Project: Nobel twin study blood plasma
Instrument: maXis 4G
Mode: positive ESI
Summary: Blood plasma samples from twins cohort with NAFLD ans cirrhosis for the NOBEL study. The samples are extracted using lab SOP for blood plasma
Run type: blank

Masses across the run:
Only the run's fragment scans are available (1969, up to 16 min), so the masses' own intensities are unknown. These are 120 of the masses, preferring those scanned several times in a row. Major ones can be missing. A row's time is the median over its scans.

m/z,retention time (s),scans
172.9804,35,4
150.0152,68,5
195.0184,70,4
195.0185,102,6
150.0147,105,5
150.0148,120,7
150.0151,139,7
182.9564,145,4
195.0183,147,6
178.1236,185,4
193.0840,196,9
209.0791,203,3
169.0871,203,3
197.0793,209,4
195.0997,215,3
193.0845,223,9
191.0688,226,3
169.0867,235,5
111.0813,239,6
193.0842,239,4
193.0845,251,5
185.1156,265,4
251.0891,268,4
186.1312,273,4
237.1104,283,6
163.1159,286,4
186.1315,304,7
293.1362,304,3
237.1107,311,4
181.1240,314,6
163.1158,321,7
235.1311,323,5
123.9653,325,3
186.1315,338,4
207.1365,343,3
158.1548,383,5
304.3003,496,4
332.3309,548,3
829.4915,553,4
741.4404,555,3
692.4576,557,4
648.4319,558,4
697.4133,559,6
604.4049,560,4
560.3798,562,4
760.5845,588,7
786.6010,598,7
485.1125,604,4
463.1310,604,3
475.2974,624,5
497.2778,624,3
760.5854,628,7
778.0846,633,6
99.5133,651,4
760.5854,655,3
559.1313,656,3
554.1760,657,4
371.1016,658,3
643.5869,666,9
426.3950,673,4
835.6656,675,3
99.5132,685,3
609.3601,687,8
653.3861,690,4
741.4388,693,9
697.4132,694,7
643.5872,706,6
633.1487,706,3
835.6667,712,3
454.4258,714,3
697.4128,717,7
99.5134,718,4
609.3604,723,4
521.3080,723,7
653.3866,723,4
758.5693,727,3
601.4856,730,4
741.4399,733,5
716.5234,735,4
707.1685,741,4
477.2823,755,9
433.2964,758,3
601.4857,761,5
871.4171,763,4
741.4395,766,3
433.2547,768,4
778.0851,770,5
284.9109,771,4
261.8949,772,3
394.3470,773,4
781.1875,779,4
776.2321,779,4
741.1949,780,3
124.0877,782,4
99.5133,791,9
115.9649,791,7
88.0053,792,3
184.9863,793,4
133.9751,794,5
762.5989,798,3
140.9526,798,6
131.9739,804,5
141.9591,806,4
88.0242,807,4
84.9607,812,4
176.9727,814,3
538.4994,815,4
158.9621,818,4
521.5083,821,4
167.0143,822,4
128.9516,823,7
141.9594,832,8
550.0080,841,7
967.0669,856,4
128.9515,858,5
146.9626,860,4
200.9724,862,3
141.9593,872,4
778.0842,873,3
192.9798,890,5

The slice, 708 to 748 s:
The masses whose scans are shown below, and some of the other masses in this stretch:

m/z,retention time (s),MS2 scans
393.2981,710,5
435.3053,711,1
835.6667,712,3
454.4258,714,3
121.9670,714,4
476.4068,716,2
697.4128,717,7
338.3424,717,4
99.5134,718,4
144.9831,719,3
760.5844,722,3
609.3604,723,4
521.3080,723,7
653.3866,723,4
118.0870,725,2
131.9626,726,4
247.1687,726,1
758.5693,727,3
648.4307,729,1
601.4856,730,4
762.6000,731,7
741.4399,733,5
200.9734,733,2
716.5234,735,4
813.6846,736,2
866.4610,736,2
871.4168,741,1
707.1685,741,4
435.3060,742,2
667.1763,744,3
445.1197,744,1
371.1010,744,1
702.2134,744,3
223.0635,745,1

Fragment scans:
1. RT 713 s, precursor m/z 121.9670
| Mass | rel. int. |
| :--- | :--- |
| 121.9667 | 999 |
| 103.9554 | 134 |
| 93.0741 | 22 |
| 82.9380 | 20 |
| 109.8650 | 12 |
Likely inorganic or metal-containing ion. (p = 0.65)

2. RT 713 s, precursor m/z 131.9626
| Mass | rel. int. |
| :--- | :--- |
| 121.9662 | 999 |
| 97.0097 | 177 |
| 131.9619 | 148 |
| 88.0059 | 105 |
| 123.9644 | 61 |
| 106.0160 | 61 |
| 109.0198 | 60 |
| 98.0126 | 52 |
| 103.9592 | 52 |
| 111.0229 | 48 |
Likely inorganic or metal-containing ion. (p = 0.80)

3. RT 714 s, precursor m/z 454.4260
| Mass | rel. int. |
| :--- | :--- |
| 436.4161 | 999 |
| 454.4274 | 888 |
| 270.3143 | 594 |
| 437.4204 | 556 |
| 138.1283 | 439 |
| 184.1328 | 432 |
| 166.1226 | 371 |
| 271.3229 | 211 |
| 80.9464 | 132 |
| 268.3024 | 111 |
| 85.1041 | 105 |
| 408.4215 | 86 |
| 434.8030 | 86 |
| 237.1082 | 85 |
[M+H]+ of C28H55NO3; a weak lead is 10-(octadecylamino)-10-oxodecanoic acid, CCCCCCCCCCCCCCCCCCNC(=O)CCCCCCCCC(=O)O or something close to it. (p = 0.63). Likely class: Fatty Acyls.
Peaks:
m/z 138.1283 C9H16N+
m/z 166.1226 C10H16NO+
m/z 184.1328 C10H18NO2+
m/z 270.3143 C18H40N+
m/z 408.4215 C27H54NO+
m/z 436.4161 C28H54NO2+
m/z 454.4274 C28H56NO3+ (precursor)

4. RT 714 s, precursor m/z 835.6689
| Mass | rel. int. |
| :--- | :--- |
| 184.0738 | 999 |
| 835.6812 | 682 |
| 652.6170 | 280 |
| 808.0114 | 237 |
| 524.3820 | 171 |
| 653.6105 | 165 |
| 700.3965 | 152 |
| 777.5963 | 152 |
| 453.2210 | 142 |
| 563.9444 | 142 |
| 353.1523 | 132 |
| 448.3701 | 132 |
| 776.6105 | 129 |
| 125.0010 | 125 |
Likely formula C49H91N2O6P ([M+H]+, ion C49H92N2O6P+). (p = 0.75). Likely class: Sphingolipids.
Peaks:
m/z 184.0738 C5H15NO4P+
m/z 776.6105 C47H85O6P+•

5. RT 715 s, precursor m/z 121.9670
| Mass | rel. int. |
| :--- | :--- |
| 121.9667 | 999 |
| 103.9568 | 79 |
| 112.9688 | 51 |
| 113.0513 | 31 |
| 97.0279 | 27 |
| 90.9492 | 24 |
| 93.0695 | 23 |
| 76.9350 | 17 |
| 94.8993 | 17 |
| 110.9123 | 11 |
Likely inorganic or metal-containing ion. (p = 0.65)

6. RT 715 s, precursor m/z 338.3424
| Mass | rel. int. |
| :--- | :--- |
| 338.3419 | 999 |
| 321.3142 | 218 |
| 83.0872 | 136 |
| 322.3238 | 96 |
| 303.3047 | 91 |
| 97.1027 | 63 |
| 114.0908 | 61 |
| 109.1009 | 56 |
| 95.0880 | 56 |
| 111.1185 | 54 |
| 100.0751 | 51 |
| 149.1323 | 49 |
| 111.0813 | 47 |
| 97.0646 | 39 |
Likely formula C22H43NO ([M+H]+, ion C22H44NO+). (p = 0.94). Likely class: Fatty Acyls.
Peaks:
m/z 97.0646 C6H9O+
m/z 100.0751 C5H10NO+
m/z 109.1009 C8H13+
m/z 111.0813 C7H11O+
m/z 114.0908 C6H12NO+
m/z 149.1323 C11H17+
m/z 303.3047 C22H39+
m/z 321.3142 C22H41O+
m/z 338.3419 C22H44NO+ (precursor)

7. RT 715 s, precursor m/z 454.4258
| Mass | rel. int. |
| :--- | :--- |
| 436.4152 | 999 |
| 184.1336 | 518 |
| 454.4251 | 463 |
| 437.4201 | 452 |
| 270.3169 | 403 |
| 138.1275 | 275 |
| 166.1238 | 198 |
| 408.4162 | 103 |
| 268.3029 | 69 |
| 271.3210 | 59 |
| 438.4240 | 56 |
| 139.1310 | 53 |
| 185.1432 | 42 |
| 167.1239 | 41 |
Ion formula C28H56NO3+; adduct and structure open. This scan alone may not settle the call. (p = 0.93).
Peaks:
m/z 138.1275 C9H16N+
m/z 184.1336 C10H18NO2+
m/z 270.3169 C18H40N+
m/z 436.4152 C28H54NO2+
m/z 454.4251 C28H56NO3+ (precursor)

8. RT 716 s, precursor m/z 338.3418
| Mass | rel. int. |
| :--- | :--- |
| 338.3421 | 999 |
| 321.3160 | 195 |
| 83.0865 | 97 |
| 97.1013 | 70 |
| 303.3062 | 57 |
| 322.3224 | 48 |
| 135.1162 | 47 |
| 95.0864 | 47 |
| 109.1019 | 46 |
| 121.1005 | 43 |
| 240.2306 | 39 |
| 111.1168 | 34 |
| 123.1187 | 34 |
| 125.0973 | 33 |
Likely formula C22H43NO ([M+H]+, ion C22H44NO+). (p = 0.96). Likely class: Fatty Acyls.
Peaks:
m/z 83.0865 C6H11+
m/z 95.0864 C7H11+
m/z 97.1013 C7H13+
m/z 109.1019 C8H13+
m/z 111.1168 C8H15+
m/z 121.1005 C9H13+
m/z 135.1162 C10H15+
m/z 303.3062 C22H39+
m/z 321.3160 C22H41O+
m/z 338.3421 C22H44NO+ (precursor)

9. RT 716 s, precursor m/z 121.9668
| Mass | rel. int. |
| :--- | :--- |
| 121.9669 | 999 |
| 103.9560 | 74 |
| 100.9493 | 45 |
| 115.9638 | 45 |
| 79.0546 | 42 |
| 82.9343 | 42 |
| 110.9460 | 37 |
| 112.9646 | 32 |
Likely inorganic or metal-containing ion. (p = 0.80)

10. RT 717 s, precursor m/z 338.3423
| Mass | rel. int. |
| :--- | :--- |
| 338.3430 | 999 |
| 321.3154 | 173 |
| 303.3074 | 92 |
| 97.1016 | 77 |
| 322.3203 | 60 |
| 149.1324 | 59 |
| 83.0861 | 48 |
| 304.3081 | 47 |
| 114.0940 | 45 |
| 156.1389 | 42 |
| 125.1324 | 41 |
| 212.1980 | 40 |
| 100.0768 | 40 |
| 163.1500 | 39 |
Ion formula C22H44NO+; adduct and structure open. This scan alone may not settle the call.

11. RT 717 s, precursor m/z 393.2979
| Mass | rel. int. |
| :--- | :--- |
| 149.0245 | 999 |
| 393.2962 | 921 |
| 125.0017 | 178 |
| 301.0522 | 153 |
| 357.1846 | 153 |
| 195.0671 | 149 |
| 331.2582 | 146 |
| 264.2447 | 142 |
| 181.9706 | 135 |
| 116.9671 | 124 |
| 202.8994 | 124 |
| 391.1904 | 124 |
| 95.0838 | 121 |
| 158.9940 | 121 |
Tentative composition C22H42NaO4+. This scan alone may not settle the call.

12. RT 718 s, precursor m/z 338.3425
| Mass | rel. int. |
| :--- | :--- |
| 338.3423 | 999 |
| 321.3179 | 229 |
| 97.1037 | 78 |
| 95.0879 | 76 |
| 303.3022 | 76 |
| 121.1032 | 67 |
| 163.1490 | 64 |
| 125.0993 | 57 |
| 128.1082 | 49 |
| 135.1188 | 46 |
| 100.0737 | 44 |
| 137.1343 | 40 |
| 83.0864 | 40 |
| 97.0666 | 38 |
Ion formula C22H44NO+; adduct and structure open.

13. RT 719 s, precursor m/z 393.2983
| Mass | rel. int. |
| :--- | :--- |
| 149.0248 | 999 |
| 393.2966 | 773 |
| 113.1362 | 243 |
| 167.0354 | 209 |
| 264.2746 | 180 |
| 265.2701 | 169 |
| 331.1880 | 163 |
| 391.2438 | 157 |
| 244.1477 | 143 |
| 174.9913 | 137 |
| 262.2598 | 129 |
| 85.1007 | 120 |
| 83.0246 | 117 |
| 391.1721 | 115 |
Tentative composition C22H42NaO4+. This scan alone may not settle the call.

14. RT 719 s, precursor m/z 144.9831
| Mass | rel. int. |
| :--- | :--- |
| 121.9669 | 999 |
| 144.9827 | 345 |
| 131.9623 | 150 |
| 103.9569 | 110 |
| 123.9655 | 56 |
Probably not a sample metabolite as such: chromium adduct ion, CrC2H7NO3+. This scan alone may not settle the call. (p = 0.84)

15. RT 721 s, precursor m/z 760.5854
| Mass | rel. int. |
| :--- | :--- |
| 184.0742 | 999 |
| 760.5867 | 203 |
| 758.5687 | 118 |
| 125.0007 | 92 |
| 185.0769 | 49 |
Fragments are those of a phosphatidylcholine. Mass fits PC 34:1, C42H82NO8P, as [M+H]+.
Peaks:
m/z 125.0007 C2H6O4P+
m/z 184.0742 C5H15NO4P+
m/z 760.5867 C42H83NO8P+ (precursor)

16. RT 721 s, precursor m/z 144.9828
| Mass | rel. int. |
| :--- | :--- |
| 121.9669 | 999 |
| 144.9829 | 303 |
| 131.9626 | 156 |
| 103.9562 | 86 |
Probably not a sample metabolite as such: chromium adduct ion, CrC2H7NO3+. This scan alone may not settle the call. (p = 0.84)

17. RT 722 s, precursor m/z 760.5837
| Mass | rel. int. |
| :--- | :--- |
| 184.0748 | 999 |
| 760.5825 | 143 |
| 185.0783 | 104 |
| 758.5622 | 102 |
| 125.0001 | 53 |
Lipid: PC 34:1 (C42H82NO8P, [M+H]+).
Peaks:
m/z 125.0001 C2H6O4P+
m/z 184.0748 C12H10NO+
m/z 760.5825 C42H83NO8P+ (precursor)

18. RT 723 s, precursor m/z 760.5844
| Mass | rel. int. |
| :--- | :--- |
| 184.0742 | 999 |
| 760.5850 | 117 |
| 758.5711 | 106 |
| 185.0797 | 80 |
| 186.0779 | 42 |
phosphatidylcholine; PC 34:1; C42H82NO8P; [M+H]+. Sum composition; the individual chains are not resolved.
Peaks:
m/z 184.0742 C5H15NO4P+
m/z 760.5850 C42H83NO8P+ (precursor)

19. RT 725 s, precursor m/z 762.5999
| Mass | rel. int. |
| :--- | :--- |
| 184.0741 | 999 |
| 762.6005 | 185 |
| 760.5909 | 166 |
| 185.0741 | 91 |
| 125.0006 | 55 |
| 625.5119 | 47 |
PC 34:0, C42H84NO8P, [M+H]+; phosphatidylcholine by its class-specific fragments.
Peaks:
m/z 125.0006 C2H6O4P+
m/z 184.0741 C5H15NO4P+
m/z 762.6005 C42H85NO8P+ (precursor)

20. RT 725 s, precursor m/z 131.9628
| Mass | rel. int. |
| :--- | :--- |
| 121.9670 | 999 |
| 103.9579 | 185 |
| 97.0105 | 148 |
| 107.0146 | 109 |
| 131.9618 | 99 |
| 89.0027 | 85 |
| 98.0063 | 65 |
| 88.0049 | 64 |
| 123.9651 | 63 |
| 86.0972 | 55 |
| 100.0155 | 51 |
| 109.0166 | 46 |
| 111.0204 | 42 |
Likely inorganic or metal-containing ion. (p = 0.80)

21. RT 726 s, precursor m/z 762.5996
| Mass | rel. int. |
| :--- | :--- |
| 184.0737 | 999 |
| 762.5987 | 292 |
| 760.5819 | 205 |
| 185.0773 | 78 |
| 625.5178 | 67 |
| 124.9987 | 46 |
[M+H]+ of PC 34:0, C42H84NO8P (rule-based lipid annotation).
Peaks:
m/z 184.0737 C5H15NO4P+
m/z 762.5987 C42H85NO8P+ (precursor)

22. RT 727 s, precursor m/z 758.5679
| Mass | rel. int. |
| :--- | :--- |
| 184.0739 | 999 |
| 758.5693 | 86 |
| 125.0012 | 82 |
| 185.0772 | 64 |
phosphatidylcholine; PC 34:2; C42H80NO8P; [M+H]+.
Peaks:
m/z 184.0739 C5H15NO4P+
m/z 758.5693 C42H81NO8P+ (precursor)

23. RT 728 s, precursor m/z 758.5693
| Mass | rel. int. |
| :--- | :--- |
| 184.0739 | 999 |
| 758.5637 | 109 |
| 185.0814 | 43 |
[M+H]+ of PC 34:2, C42H80NO8P (rule-based lipid annotation). Sum composition; the individual chains are not resolved.
Peaks:
m/z 184.0739 C5H15NO4P+
m/z 185.0814 C9H13O4+
m/z 758.5637 C42H81NO8P+ (precursor)

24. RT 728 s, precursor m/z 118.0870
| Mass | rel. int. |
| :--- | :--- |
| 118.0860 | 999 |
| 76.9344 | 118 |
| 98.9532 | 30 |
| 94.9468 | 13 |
Tentative composition C5H12NO2+. This scan alone may not settle the call.

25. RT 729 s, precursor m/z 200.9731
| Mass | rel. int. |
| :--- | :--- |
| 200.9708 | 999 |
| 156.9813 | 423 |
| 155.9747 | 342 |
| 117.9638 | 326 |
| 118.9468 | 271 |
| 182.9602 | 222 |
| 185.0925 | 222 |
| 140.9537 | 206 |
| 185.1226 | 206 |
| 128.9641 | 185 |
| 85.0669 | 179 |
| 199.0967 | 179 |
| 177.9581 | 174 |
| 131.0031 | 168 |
Likely inorganic or metal-containing ion. (p = 0.65)

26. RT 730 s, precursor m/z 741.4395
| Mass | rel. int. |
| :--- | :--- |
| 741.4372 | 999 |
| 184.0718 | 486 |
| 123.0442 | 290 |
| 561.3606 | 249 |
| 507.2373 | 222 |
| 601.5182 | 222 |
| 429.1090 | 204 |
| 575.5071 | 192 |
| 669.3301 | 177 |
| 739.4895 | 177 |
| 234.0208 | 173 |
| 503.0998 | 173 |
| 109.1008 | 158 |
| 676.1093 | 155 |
No confident formula. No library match.

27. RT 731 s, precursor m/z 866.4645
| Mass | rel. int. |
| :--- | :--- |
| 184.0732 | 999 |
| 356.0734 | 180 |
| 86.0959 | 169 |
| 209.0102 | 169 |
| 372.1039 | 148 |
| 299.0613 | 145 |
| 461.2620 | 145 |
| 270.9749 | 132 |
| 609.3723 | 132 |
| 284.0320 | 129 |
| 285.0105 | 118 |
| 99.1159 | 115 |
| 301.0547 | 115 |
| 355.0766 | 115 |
No confident formula. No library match.

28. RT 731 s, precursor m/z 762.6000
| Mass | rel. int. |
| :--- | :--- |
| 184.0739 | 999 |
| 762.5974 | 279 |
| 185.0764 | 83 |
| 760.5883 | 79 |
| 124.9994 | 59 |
PC 34:0, C42H84NO8P, [M+H]+; phosphatidylcholine by its class-specific fragments. Only the total of carbons and double bonds is known.
Peaks:
m/z 124.9994 C2H6O4P+
m/z 184.0739 C5H15NO4P+
m/z 762.5974 C42H85NO8P+ (precursor)

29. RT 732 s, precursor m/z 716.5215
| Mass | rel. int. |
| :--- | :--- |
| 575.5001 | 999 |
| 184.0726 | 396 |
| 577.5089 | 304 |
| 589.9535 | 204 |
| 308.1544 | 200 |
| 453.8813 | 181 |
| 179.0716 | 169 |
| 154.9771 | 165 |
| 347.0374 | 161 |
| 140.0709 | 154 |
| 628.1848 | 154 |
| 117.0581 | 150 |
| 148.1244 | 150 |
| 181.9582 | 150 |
Tentative composition C39H75NO8P+.

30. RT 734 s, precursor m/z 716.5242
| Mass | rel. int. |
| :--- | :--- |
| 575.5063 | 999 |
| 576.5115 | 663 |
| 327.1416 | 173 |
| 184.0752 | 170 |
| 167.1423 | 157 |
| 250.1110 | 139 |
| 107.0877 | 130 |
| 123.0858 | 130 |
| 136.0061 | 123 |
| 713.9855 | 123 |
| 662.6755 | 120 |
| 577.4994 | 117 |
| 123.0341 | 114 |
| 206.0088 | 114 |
Ion formula C39H75NO8P+; adduct and structure open. (p = 0.99). Likely class: Glycerophospholipids.
Peaks:
m/z 167.1423 C11H19O+
m/z 184.0752 C12H10NO+
m/z 575.5063 C37H67O4+
m/z 576.5115 C33H71NO4P+

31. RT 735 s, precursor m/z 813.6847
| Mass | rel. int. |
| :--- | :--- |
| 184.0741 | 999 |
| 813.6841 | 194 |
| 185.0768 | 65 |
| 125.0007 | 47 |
SM 42:2;O2, C47H93N2O6P, [M+H]+; sphingomyelin by its class-specific fragments.
Peaks:
m/z 125.0007 C2H6O4P+
m/z 184.0741 C5H15NO4P+
m/z 813.6841 C47H94N2O6P+ (precursor)

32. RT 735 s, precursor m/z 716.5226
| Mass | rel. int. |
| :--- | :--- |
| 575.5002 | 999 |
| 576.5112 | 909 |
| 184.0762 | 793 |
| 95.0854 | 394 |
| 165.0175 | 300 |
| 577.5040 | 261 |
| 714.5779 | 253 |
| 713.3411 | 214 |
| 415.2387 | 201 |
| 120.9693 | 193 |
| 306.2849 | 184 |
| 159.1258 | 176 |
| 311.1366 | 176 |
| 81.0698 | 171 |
Ion formula C39H75NO8P+; adduct and structure open. (p = 0.98). Likely class: Glycerophospholipids.
Peaks:
m/z 81.0698 C6H9+
m/z 95.0854 C7H11+
m/z 120.9693 C2H2O4P+
m/z 165.0175 C8H5O4+
m/z 184.0762 C12H10NO+
m/z 575.5002 C37H67O4+
m/z 576.5112 C33H71NO4P+

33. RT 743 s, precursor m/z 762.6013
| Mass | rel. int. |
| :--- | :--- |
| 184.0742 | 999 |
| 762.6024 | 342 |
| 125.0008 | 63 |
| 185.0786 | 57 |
[M+H]+ of PC 34:0, C42H84NO8P (rule-based lipid annotation).
Peaks:
m/z 184.0742 C5H15NO4P+
m/z 762.6024 C42H85NO8P+ (precursor)

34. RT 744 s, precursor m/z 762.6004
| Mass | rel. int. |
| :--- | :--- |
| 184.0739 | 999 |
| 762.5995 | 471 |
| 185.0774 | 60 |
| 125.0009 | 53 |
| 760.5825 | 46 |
phosphatidylcholine; PC 34:0; C42H84NO8P; [M+H]+. Sum composition; the individual chains are not resolved.
Peaks:
m/z 184.0739 C5H15NO4P+
m/z 762.5995 C42H85NO8P+ (precursor)

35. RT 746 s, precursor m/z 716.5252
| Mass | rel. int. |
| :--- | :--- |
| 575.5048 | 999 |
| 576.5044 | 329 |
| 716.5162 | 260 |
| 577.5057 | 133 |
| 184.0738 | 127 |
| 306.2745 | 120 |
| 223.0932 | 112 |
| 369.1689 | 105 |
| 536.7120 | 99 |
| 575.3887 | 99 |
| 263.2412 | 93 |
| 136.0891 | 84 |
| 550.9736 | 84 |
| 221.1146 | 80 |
Ion formula C39H75NO8P+; adduct and structure open. (p = 0.93). Likely class: Glycerophospholipids.
Peaks:
m/z 184.0738 C5H15NO4P+
m/z 575.5048 C37H67O4+
m/z 716.5162 C39H75NO8P+ (precursor)

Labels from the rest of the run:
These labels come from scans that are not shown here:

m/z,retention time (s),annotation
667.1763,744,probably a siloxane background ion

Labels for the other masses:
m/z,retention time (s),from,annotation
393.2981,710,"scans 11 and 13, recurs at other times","tentatively C22H42NaO4+ (perhaps background, or a peak's tail)"
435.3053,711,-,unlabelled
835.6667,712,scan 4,probably C49H91N2O6P [M+H]+
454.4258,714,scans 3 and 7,"tentatively 10-(octadecylamino)-10-oxodecanoic acid or an isomer, C28H55NO3 [M+H]+, usually a lab contaminant"
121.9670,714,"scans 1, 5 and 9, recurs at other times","probably an inorganic or metal-containing ion (perhaps background, or a peak's tail)"
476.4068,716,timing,"probably [M+Na]+ of the molecule that gives 454.4258 (tentatively 10-(octadecylamino)-10-oxodecanoic acid or an isomer), usually a lab contaminant"
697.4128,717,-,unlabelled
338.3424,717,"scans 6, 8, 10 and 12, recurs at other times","probably C22H43NO [M+H]+ (perhaps background, or a peak's tail)"
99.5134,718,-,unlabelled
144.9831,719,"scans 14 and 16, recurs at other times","probably a chromium adduct ion (perhaps background, or a peak's tail)"
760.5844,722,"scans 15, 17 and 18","PC 34:1, C42H82NO8P [M+H]+"
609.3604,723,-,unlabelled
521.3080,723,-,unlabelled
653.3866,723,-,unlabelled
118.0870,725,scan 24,tentatively C5H12NO2+
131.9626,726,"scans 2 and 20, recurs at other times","probably an inorganic or metal-containing ion (perhaps background, or a peak's tail)"
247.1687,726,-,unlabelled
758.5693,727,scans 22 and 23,"PC 34:2, C42H80NO8P [M+H]+"
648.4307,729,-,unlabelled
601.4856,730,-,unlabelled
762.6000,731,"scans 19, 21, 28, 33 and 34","PC 34:0, C42H84NO8P [M+H]+"
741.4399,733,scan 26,unlabelled
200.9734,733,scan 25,probably an inorganic or metal-containing ion
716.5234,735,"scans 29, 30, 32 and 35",tentatively C39H75NO8P+
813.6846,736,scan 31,"SM 42:2;O2, C47H93N2O6P [M+H]+"
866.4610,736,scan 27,unlabelled
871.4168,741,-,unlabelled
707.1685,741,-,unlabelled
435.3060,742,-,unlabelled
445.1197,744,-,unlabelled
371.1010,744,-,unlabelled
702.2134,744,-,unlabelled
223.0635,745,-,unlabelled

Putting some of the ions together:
- At 714 s, 2 masses probably come from one molecule, tentatively 10-(octadecylamino)-10-oxodecanoic acid or an isomer (C28H55NO3), usually a lab contaminant: 454.4258 [M+H]+ and 476.4068 [M+Na]+.